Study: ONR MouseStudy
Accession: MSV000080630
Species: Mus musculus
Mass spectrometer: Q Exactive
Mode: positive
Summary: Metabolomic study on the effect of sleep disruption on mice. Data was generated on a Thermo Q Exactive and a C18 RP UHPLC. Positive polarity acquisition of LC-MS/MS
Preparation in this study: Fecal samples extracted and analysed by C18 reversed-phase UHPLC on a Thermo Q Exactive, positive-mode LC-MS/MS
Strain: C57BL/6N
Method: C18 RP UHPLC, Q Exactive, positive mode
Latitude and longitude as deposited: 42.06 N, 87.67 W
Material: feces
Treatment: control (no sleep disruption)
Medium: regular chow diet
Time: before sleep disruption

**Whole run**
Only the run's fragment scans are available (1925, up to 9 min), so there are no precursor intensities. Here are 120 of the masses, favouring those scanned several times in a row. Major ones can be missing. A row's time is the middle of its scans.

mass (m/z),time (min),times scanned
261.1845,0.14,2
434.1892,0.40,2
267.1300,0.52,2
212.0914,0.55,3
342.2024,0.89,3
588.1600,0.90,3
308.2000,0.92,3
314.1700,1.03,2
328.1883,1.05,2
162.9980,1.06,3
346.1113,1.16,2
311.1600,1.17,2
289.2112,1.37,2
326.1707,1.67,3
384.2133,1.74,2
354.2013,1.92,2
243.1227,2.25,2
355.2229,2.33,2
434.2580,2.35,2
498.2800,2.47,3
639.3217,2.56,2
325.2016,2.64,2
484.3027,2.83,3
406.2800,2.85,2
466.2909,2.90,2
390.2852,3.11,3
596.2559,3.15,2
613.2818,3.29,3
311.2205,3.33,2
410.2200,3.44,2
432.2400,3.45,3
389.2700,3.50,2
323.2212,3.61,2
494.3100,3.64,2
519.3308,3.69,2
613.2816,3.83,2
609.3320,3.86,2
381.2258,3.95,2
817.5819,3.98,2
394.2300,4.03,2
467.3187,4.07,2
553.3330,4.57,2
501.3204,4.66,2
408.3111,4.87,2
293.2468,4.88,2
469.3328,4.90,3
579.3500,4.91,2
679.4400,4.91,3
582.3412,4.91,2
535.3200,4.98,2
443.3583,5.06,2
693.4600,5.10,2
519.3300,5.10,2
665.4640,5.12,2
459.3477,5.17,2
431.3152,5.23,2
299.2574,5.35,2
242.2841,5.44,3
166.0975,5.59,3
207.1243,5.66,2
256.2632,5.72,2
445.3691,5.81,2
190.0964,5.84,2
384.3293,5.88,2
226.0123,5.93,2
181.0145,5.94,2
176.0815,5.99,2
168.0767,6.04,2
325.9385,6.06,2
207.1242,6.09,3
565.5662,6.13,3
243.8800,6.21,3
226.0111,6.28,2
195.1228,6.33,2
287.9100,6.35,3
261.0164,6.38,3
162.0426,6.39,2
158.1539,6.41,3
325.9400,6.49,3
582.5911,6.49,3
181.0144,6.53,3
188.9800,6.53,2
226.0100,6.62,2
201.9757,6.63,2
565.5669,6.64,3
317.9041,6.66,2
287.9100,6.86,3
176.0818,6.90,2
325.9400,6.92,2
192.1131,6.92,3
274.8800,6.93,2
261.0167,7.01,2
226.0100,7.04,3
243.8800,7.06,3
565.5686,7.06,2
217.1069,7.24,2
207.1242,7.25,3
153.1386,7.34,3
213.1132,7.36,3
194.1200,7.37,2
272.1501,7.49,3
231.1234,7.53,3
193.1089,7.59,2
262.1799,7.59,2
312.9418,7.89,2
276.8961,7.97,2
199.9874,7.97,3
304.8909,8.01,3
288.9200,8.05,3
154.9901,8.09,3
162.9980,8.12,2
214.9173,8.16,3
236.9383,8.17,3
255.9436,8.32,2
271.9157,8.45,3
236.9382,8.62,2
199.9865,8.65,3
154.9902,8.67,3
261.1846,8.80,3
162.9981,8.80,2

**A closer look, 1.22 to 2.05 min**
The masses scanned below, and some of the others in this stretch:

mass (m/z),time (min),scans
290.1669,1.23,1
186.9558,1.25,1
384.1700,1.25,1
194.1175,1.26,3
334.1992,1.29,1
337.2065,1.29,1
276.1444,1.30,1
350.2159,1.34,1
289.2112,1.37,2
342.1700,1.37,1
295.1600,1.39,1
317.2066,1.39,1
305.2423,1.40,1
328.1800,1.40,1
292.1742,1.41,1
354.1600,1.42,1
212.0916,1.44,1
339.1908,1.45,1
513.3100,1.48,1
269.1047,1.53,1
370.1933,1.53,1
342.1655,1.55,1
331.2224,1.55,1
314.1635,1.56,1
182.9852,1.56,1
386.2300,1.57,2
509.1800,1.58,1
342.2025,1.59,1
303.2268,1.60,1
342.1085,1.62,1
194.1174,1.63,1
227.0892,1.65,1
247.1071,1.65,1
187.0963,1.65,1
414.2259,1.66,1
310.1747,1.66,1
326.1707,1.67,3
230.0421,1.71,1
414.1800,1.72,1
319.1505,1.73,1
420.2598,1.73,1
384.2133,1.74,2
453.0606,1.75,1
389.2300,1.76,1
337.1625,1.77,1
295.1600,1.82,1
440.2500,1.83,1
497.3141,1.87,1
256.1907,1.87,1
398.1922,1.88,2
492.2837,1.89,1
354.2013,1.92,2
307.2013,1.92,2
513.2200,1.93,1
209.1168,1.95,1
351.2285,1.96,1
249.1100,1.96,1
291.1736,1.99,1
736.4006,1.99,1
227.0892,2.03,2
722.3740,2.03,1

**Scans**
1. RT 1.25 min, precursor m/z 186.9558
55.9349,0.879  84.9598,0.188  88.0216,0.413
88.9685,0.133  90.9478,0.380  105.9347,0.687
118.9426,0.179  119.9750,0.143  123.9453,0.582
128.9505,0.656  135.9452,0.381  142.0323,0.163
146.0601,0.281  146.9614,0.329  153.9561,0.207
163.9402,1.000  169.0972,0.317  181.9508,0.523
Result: Likely inorganic or metal-containing ion. Confidence 0.80.

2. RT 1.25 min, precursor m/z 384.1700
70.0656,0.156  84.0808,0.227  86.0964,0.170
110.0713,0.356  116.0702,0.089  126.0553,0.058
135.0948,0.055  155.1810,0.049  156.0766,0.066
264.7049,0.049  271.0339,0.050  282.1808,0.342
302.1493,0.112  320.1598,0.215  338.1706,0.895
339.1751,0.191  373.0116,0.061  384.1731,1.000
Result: By mass alone: 116.0702 C5H10NO2+, 86.0964 C5H12N+, 84.0808 C5H10N+, 70.0656 C4H8N+. Possible markers: 86.0964 (leucine or isoleucine immonium), 84.0808 (lysine or pipecolate immonium), 70.0656 (proline immonium).

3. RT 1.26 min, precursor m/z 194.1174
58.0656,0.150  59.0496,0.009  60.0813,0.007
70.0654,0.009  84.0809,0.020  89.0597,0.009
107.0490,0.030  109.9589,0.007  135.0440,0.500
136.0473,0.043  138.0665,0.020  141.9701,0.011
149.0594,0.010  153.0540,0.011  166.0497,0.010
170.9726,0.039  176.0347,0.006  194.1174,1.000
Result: C11H16NO2+; most likely C11H16NO2 as [M]+. No structure assigned. Confidence 0.86.
Chance of each structure for C11H16NO2 [M]+: (4-carboxyphenyl)methyl-trimethylazanium, C[N+](C)(C)Cc1ccc(C(=O)O)cc1: 56%; (3-carboxyphenyl)methyl-trimethylazanium, C[N+](C)(C)Cc1cccc(C(=O)O)c1: 6%; something else: 38%
Annotated peaks: 194.1174: precursor; 135.0440: C8H7O2+; 107.0490: C7H7O+; 84.0809: C5H10N+; 58.0656: C3H8N+

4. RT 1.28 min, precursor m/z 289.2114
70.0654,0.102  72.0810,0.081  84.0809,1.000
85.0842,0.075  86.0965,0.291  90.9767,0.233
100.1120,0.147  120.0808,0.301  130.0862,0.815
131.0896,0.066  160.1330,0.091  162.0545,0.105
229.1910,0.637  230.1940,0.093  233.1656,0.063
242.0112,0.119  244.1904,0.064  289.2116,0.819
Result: C14H29N2O4+; most likely C14H28N2O4 as [M+H]+. No structure assigned. Confidence 0.89.
Annotated peaks: 289.2116: precursor; 244.1904: C13H26NO3+; 229.1910: C12H25N2O2+; 160.1330: C8H18NO2+; 130.0862: C6H12NO2+; 120.0808: C8H10N+; 100.1120: C6H14N+; 86.0965: C5H12N+; 84.0809: C5H10N+; 72.0810: C4H10N+; 70.0654: C4H8N+

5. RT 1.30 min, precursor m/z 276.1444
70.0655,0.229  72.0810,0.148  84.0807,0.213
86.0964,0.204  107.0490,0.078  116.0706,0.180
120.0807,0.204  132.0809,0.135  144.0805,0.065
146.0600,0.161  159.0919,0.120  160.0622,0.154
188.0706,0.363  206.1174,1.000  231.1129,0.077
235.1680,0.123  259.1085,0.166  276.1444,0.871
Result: Best ion formula, uncertain: C12H22NO6+. This spectrum alone may not be enough to confirm it. Confidence 0.68.
Annotated peaks: 276.1444: precursor; 188.0706: C11H10NO2+; 146.0600: C9H8NO+; 144.0805: C10H10N+; 132.0809: C9H10N+; 120.0807: C8H10N+; 116.0706: C5H10NO2+; 107.0490: C7H7O+; 86.0964: C5H12N+; 84.0807: C5H10N+; 72.0810: C4H10N+; 70.0655: C4H8N+

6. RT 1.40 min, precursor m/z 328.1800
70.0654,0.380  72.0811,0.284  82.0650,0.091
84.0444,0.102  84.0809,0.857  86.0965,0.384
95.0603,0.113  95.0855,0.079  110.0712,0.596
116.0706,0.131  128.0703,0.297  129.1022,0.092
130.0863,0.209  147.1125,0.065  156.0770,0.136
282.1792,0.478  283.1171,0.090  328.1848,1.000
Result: By mass alone: 147.1125 C6H15N2O2+, 116.0706 C5H10NO2+, 95.0855 C7H11+, 95.0603 C5H7N2+, 86.0965 C5H12N+, 84.0809 C5H10N+, 84.0444 C4H6NO+, 82.0650 C5H8N+, 72.0811 C4H10N+, 70.0654 C4H8N+. Possible markers: 86.0965 (leucine or isoleucine immonium), 84.0809 (lysine or pipecolate immonium), 70.0654 (proline immonium).

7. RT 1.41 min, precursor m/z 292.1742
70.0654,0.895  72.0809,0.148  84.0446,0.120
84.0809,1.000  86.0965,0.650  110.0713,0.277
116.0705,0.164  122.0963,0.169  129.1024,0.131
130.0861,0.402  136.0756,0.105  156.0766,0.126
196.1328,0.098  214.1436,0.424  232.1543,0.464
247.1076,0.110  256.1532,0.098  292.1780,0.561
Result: Neutral losses: C2H4O2 to 232.1543. By mass alone: 122.0963 C8H12N+, 116.0705 C5H10NO2+, 86.0965 C5H12N+, 84.0809 C5H10N+, 84.0446 C4H6NO+, 72.0809 C4H10N+, 70.0654 C4H8N+. Possible markers: 86.0965 (leucine or isoleucine immonium), 84.0809 (lysine or pipecolate immonium), 70.0654 (proline immonium). Candidate ion formulas, none certain: C13H26NO6+, score 0.29.

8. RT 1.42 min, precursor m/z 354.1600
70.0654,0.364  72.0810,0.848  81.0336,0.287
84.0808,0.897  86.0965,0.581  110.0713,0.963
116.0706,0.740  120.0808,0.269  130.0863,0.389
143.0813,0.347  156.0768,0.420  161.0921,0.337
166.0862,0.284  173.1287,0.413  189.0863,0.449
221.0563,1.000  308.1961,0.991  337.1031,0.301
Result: By mass alone: 120.0808 C8H10N+, 116.0706 C5H10NO2+, 86.0965 C5H12N+, 84.0808 C5H10N+, 72.0810 C4H10N+, 70.0654 C4H8N+. Possible markers: 120.0808 (phenylalanine immonium), 86.0965 (leucine or isoleucine immonium), 84.0808 (lysine or pipecolate immonium).

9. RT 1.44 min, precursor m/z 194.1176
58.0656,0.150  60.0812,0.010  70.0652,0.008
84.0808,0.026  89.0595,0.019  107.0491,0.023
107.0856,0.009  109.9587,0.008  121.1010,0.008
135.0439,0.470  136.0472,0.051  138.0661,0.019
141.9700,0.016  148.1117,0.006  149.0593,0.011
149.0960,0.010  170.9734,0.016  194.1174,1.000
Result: C11H16NO2+; most likely C11H16NO2 as [M]+. No structure assigned. Confidence 0.85.
Chance of each structure for C11H16NO2 [M]+: (4-carboxyphenyl)methyl-trimethylazanium, C[N+](C)(C)Cc1ccc(C(=O)O)cc1: 56%; (3-carboxyphenyl)methyl-trimethylazanium, C[N+](C)(C)Cc1cccc(C(=O)O)c1: 6%; something else: 38%
Annotated peaks: 194.1174: precursor; 135.0439: C8H7O2+; 107.0491: C7H7O+; 84.0808: C5H10N+; 58.0656: C3H8N+

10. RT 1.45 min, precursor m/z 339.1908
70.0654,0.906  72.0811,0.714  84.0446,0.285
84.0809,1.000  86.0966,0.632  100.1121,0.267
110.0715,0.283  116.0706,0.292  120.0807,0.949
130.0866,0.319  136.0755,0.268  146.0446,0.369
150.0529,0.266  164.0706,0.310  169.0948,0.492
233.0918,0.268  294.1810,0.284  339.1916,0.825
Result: C17H27N2O5+; most likely C17H26N2O5 as [M+H]+. No structure assigned. Confidence 0.78.
Annotated peaks: 339.1916: precursor; 164.0706: C9H10NO2+; 146.0446: C5H8NO4+; 136.0755: C8H10NO+; 130.0866: C6H12NO2+; 120.0807: C8H10N+; 116.0706: C5H10NO2+; 100.1121: C6H14N+; 86.0966: C5H12N+; 84.0809: C5H10N+; 84.0446: C4H6NO+; 72.0811: C4H10N+; 70.0654: C4H8N+

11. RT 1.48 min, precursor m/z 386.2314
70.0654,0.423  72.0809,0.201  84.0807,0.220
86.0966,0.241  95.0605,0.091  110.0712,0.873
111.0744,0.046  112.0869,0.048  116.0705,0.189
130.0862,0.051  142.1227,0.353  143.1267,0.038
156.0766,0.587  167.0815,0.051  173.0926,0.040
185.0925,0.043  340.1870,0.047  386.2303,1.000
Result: Best ion formula, uncertain: C18H32N3O6+. A better scan would help confirm this. Confidence 0.71.
Annotated peaks: 386.2303: precursor; 340.1870: C16H26N3O5+; 185.0925: C8H13N2O3+; 173.0926: C7H13N2O3+; 167.0815: C8H11N2O2+; 156.0766: C6H10N3O2+; 142.1227: C8H16NO+; 130.0862: C6H12NO2+; 116.0705: C5H10NO2+; 112.0869: C5H10N3+; 110.0712: C5H8N3+; 95.0605: C5H7N2+; 86.0966: C5H12N+; 84.0807: C5H10N+; 72.0809: C4H10N+; 70.0654: C4H8N+

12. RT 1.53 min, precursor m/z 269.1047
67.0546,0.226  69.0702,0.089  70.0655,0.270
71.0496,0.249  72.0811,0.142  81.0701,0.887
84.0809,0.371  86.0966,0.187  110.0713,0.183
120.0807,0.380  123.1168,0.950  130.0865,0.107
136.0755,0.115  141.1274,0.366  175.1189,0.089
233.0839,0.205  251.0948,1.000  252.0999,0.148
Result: Neutral losses: H2O to 251.0948, 2 H2O to 233.0839. Candidate ion formulas, none certain: C13H18ClN2O2+, score 0.66; C12H18N2O3P+, score 0.10. If right, neutral C13H17ClN2O2, [M+H]+. If C13H18ClN2O2+: fragments: 251.0948 C13H16ClN2O+, 233.0839 C13H14ClN2+, 141.1274 C9H17O+, 136.0755 C8H10NO+, 130.0865 C6H12NO2+, 123.1168 C9H15+, 120.0807 C8H10N+, 86.0966 C5H12N+, 84.0809 C5H10N+, 81.0701 C6H9+, 72.0811 C4H10N+, 71.0496 C4H7O+, 70.0655 C4H8N+, 69.0702 C5H9+, 67.0546 C5H7+.

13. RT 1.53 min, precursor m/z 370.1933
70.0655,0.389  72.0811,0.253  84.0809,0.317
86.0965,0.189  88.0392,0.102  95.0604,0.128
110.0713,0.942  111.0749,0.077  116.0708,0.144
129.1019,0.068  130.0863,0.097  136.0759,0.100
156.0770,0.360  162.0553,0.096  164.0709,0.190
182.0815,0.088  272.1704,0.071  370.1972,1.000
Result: By mass alone: 116.0708 C5H10NO2+, 95.0604 C5H7N2+, 88.0392 C3H6NO2+, 86.0965 C5H12N+, 84.0809 C5H10N+, 72.0811 C4H10N+, 70.0655 C4H8N+. Possible markers: 86.0965 (leucine or isoleucine immonium), 84.0809 (lysine or pipecolate immonium), 70.0655 (proline immonium).

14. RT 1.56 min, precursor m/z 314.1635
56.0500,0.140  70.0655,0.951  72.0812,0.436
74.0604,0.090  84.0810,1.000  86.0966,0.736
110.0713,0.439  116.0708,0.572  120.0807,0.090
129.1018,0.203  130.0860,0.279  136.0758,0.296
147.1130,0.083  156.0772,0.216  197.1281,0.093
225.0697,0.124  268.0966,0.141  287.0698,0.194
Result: By mass alone: 120.0807 C8H10N+, 116.0708 C5H10NO2+, 86.0966 C5H12N+, 84.0810 C5H10N+, 74.0604 C3H8NO+, 72.0812 C4H10N+, 70.0655 C4H8N+, 56.0500 C3H6N+. Possible markers: 86.0966 (leucine or isoleucine immonium), 84.0810 (lysine or pipecolate immonium), 70.0655 (proline immonium).

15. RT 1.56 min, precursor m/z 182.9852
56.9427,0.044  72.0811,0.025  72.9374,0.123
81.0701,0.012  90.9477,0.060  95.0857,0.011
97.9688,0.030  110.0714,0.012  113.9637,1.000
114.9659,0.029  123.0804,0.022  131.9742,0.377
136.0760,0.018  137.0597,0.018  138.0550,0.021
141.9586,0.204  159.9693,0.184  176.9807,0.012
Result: Likely inorganic or metal-containing ion. Confidence 0.80.

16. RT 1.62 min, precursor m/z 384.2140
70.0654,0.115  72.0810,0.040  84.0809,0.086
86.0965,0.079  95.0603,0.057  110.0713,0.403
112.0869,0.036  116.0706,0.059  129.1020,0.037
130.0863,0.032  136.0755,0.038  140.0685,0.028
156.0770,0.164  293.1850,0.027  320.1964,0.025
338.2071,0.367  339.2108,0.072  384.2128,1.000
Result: C18H30N3O6+; most likely C18H29N3O6 as [M+H]+. No structure assigned. Confidence 0.74.
Chance of each structure for C18H29N3O6 [M+H]+: CCCNC(=O)C1OC1C(=O)NC(C(=O)N1CCCC1C(=O)O)C(C)CC: 19%; something else: 81%
Annotated peaks: 384.2128: precursor; 338.2071: C17H28N3O4+; 320.1964: C17H26N3O3+; 293.1850: C16H25N2O3+; 156.0770: C6H10N3O2+; 136.0755: C8H10NO+; 130.0863: C6H12NO2+; 129.1020: C6H13N2O+; 116.0706: C5H10NO2+; 112.0869: C5H10N3+; 110.0713: C5H8N3+; 95.0603: C5H7N2+; 86.0965: C5H12N+; 84.0809: C5H10N+; 72.0810: C4H10N+; 70.0654: C4H8N+

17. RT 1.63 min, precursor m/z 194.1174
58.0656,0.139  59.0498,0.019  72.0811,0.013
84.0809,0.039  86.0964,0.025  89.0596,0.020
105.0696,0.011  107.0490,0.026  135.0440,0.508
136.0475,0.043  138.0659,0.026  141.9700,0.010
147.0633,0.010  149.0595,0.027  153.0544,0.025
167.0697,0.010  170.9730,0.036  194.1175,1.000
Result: C11H16NO2+; most likely C11H16NO2 as [M]+. No structure assigned. Confidence 0.83.
Chance of each structure for C11H16NO2 [M]+: (4-carboxyphenyl)methyl-trimethylazanium, C[N+](C)(C)Cc1ccc(C(=O)O)cc1: 54%; (3-carboxyphenyl)methyl-trimethylazanium, C[N+](C)(C)Cc1cccc(C(=O)O)c1: 6%; something else: 40%
Annotated peaks: 194.1175: precursor; 149.0595: C9H9O2+; 135.0440: C8H7O2+; 107.0490: C7H7O+; 86.0964: C5H12N+; 84.0809: C5H10N+; 58.0656: C3H8N+

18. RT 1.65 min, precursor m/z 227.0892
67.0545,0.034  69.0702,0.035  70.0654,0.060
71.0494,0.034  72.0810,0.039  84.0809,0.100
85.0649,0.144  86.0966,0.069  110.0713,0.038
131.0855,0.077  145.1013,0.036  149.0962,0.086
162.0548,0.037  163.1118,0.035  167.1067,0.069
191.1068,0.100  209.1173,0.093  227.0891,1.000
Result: By mass alone: 84.0809 C5H10N+, 72.0810 C4H10N+, 70.0654 C4H8N+, 69.0702 C5H9+, 67.0545 C5H7+. Possible markers: 84.0809 (lysine or pipecolate immonium), 70.0654 (proline immonium).

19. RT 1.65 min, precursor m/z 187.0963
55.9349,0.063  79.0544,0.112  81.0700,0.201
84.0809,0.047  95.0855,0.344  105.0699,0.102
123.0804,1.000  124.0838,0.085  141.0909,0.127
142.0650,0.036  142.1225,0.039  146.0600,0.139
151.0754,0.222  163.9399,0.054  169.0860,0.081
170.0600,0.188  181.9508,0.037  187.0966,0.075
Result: C9H15O4+; most likely C9H14O4 as [M+H]+. No structure assigned. Confidence 0.81.
Annotated peaks: 187.0966: precursor; 169.0860: C9H13O3+; 151.0754: C9H11O2+; 141.0909: C8H13O2+; 123.0804: C8H11O+; 105.0699: C8H9+; 95.0855: C7H11+; 81.0700: C6H9+; 79.0544: C6H7+

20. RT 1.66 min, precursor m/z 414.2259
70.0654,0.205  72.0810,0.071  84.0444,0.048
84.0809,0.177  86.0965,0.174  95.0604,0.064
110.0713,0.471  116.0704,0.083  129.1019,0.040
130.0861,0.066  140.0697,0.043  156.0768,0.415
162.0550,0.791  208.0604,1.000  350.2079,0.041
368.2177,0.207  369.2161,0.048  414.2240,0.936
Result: By mass alone: 116.0704 C5H10NO2+, 95.0604 C5H7N2+, 86.0965 C5H12N+, 84.0809 C5H10N+, 72.0810 C4H10N+, 70.0654 C4H8N+. Possible markers: 86.0965 (leucine or isoleucine immonium), 84.0809 (lysine or pipecolate immonium), 70.0654 (proline immonium). Candidate ion formulas, none certain: C19H32N3O7+, score 0.33.

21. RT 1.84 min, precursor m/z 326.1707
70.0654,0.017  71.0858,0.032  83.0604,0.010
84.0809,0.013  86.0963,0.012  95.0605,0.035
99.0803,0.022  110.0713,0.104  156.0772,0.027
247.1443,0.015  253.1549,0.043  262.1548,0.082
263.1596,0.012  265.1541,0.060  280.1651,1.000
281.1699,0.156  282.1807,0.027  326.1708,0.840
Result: C15H24N3O5+; most likely C15H23N3O5 as [M+H]+. No structure assigned. Confidence 0.82.
Chance of each structure for C15H23N3O5 [M+H]+: O=C(O)CCCCCCCC(=O)NC(Cc1cnc[nH]1)C(=O)O (in silico): 20%; something else: 80%
Annotated peaks: 326.1708: precursor; 280.1651: C14H22N3O3+; 265.1541: C14H21N2O3+; 262.1548: C14H20N3O2+; 253.1549: C13H21N2O3+; 110.0713: C5H8N3+

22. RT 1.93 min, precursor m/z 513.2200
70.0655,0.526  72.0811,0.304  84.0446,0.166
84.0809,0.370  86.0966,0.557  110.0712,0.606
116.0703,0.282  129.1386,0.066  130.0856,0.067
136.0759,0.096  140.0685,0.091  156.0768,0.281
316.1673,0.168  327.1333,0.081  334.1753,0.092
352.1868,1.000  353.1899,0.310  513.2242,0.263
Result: By mass alone: 129.1386 C7H17N2+, 116.0703 C5H10NO2+, 86.0966 C5H12N+, 84.0809 C5H10N+, 84.0446 C4H6NO+, 72.0811 C4H10N+, 70.0655 C4H8N+. Possible markers: 86.0966 (leucine or isoleucine immonium), 84.0809 (lysine or pipecolate immonium), 84.0446 (glutamate or glutamine fragment).

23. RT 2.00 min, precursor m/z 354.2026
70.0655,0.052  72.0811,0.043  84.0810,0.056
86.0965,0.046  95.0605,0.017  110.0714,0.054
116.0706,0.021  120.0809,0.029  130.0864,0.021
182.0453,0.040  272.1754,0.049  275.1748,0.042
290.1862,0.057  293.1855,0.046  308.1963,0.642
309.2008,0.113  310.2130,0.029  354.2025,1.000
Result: Neutral losses: CH2O2 to 308.1963. Candidate ion formulas, none certain: C17H28N3O5+, score 0.84; C15H33NO6P+, score 0.16. If right, neutral C17H27N3O5, [M+H]+. If C17H28N3O5+: fragments: 310.2130 C16H28N3O3+, 308.1963 C16H26N3O3+, 293.1855 C16H25N2O3+, 290.1862 C16H24N3O2+, 275.1748 C16H23N2O2+, 272.1754 C16H22N3O+, 182.0453 C8H8NO4+, 120.0809 C8H10N+, 110.0714 C5H8N3+, 86.0965 C5H12N+, 84.0810 C5H10N+, 72.0811 C4H10N+, 70.0655 C4H8N+.

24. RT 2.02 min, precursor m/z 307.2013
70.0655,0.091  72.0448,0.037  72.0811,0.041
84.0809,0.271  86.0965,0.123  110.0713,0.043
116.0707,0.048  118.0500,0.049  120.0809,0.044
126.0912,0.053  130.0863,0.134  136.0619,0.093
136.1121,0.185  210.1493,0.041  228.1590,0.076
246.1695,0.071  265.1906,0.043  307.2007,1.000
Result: Best ion formula, uncertain: C17H27N2O3+. A better scan would help confirm this. Confidence 0.78.
Chance of each structure for C17H26N2O3 [M+H]+: CC(=O)NC(CCCCNCCCc1ccccc1)C(=O)O (in silico): 11%; something else: 89%
Annotated peaks: 307.2007: precursor; 265.1906: C15H25N2O2+; 228.1590: C12H22NO3+; 210.1493: C12H20NO2+; 136.1121: C9H14N+; 136.0619: C7H8N2O+•; 130.0863: C6H12NO2+; 126.0912: C7H12NO+; 120.0809: C8H10N+; 118.0500: C4H8NO3+; 116.0707: C5H10NO2+; 86.0965: C5H12N+; 84.0809: C5H10N+; 72.0811: C4H10N+; 72.0448: C3H6NO+; 70.0655: C4H8N+

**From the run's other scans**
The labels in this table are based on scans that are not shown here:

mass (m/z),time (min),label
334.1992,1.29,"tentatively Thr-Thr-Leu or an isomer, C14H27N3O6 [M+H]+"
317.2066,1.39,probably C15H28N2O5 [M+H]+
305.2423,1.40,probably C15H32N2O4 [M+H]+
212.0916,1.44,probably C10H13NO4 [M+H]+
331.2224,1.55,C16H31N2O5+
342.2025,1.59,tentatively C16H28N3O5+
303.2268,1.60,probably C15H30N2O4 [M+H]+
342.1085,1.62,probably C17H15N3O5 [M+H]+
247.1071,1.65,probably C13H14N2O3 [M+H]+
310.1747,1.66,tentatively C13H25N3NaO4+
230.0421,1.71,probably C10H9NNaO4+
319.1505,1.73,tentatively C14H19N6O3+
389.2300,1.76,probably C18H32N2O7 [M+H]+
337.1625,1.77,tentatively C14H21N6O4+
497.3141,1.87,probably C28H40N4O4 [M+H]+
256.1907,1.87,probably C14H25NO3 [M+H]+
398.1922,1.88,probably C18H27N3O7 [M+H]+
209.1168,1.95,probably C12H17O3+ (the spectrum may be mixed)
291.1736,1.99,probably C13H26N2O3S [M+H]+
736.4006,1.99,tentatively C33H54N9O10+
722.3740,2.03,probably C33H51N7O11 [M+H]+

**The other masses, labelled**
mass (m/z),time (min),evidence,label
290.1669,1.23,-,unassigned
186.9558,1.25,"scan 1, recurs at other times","probably an inorganic or metal-containing ion (perhaps background, or a peak's tail)"
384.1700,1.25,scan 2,unassigned
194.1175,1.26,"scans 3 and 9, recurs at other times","probably C11H16NO2 [M]+ (perhaps background, or a peak's tail)"
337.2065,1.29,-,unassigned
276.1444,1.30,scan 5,tentatively C12H22NO6+
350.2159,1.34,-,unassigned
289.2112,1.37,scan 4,probably C14H28N2O4 [M+H]+
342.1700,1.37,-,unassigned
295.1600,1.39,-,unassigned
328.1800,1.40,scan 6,unassigned
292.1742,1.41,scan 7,unassigned
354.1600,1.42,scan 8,unassigned
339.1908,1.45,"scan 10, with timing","probably C17H26N2O5 [M+H]+, though it may just be [M+Na]+ of the molecule that gives 317.2066 (C15H28N2O5)"
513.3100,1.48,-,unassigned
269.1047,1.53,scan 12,unassigned
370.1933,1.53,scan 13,unassigned
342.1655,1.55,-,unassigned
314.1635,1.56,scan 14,unassigned
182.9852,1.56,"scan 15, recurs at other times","probably an inorganic or metal-containing ion (perhaps background, or a peak's tail)"
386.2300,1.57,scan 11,tentatively C18H32N3O6+
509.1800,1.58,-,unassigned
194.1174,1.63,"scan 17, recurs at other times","probably C11H16NO2 [M]+ (perhaps background, or a peak's tail)"
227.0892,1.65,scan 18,unassigned
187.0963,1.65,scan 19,probably C9H14O4 [M+H]+
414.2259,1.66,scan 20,unassigned
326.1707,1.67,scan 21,probably C15H23N3O5 [M+H]+
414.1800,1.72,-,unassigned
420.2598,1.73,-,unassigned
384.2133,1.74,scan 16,probably C18H29N3O6 [M+H]+
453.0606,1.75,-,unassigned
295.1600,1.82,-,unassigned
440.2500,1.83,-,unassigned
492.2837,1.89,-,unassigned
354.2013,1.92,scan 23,unassigned
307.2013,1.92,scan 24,tentatively C17H27N2O3+
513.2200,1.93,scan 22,unassigned
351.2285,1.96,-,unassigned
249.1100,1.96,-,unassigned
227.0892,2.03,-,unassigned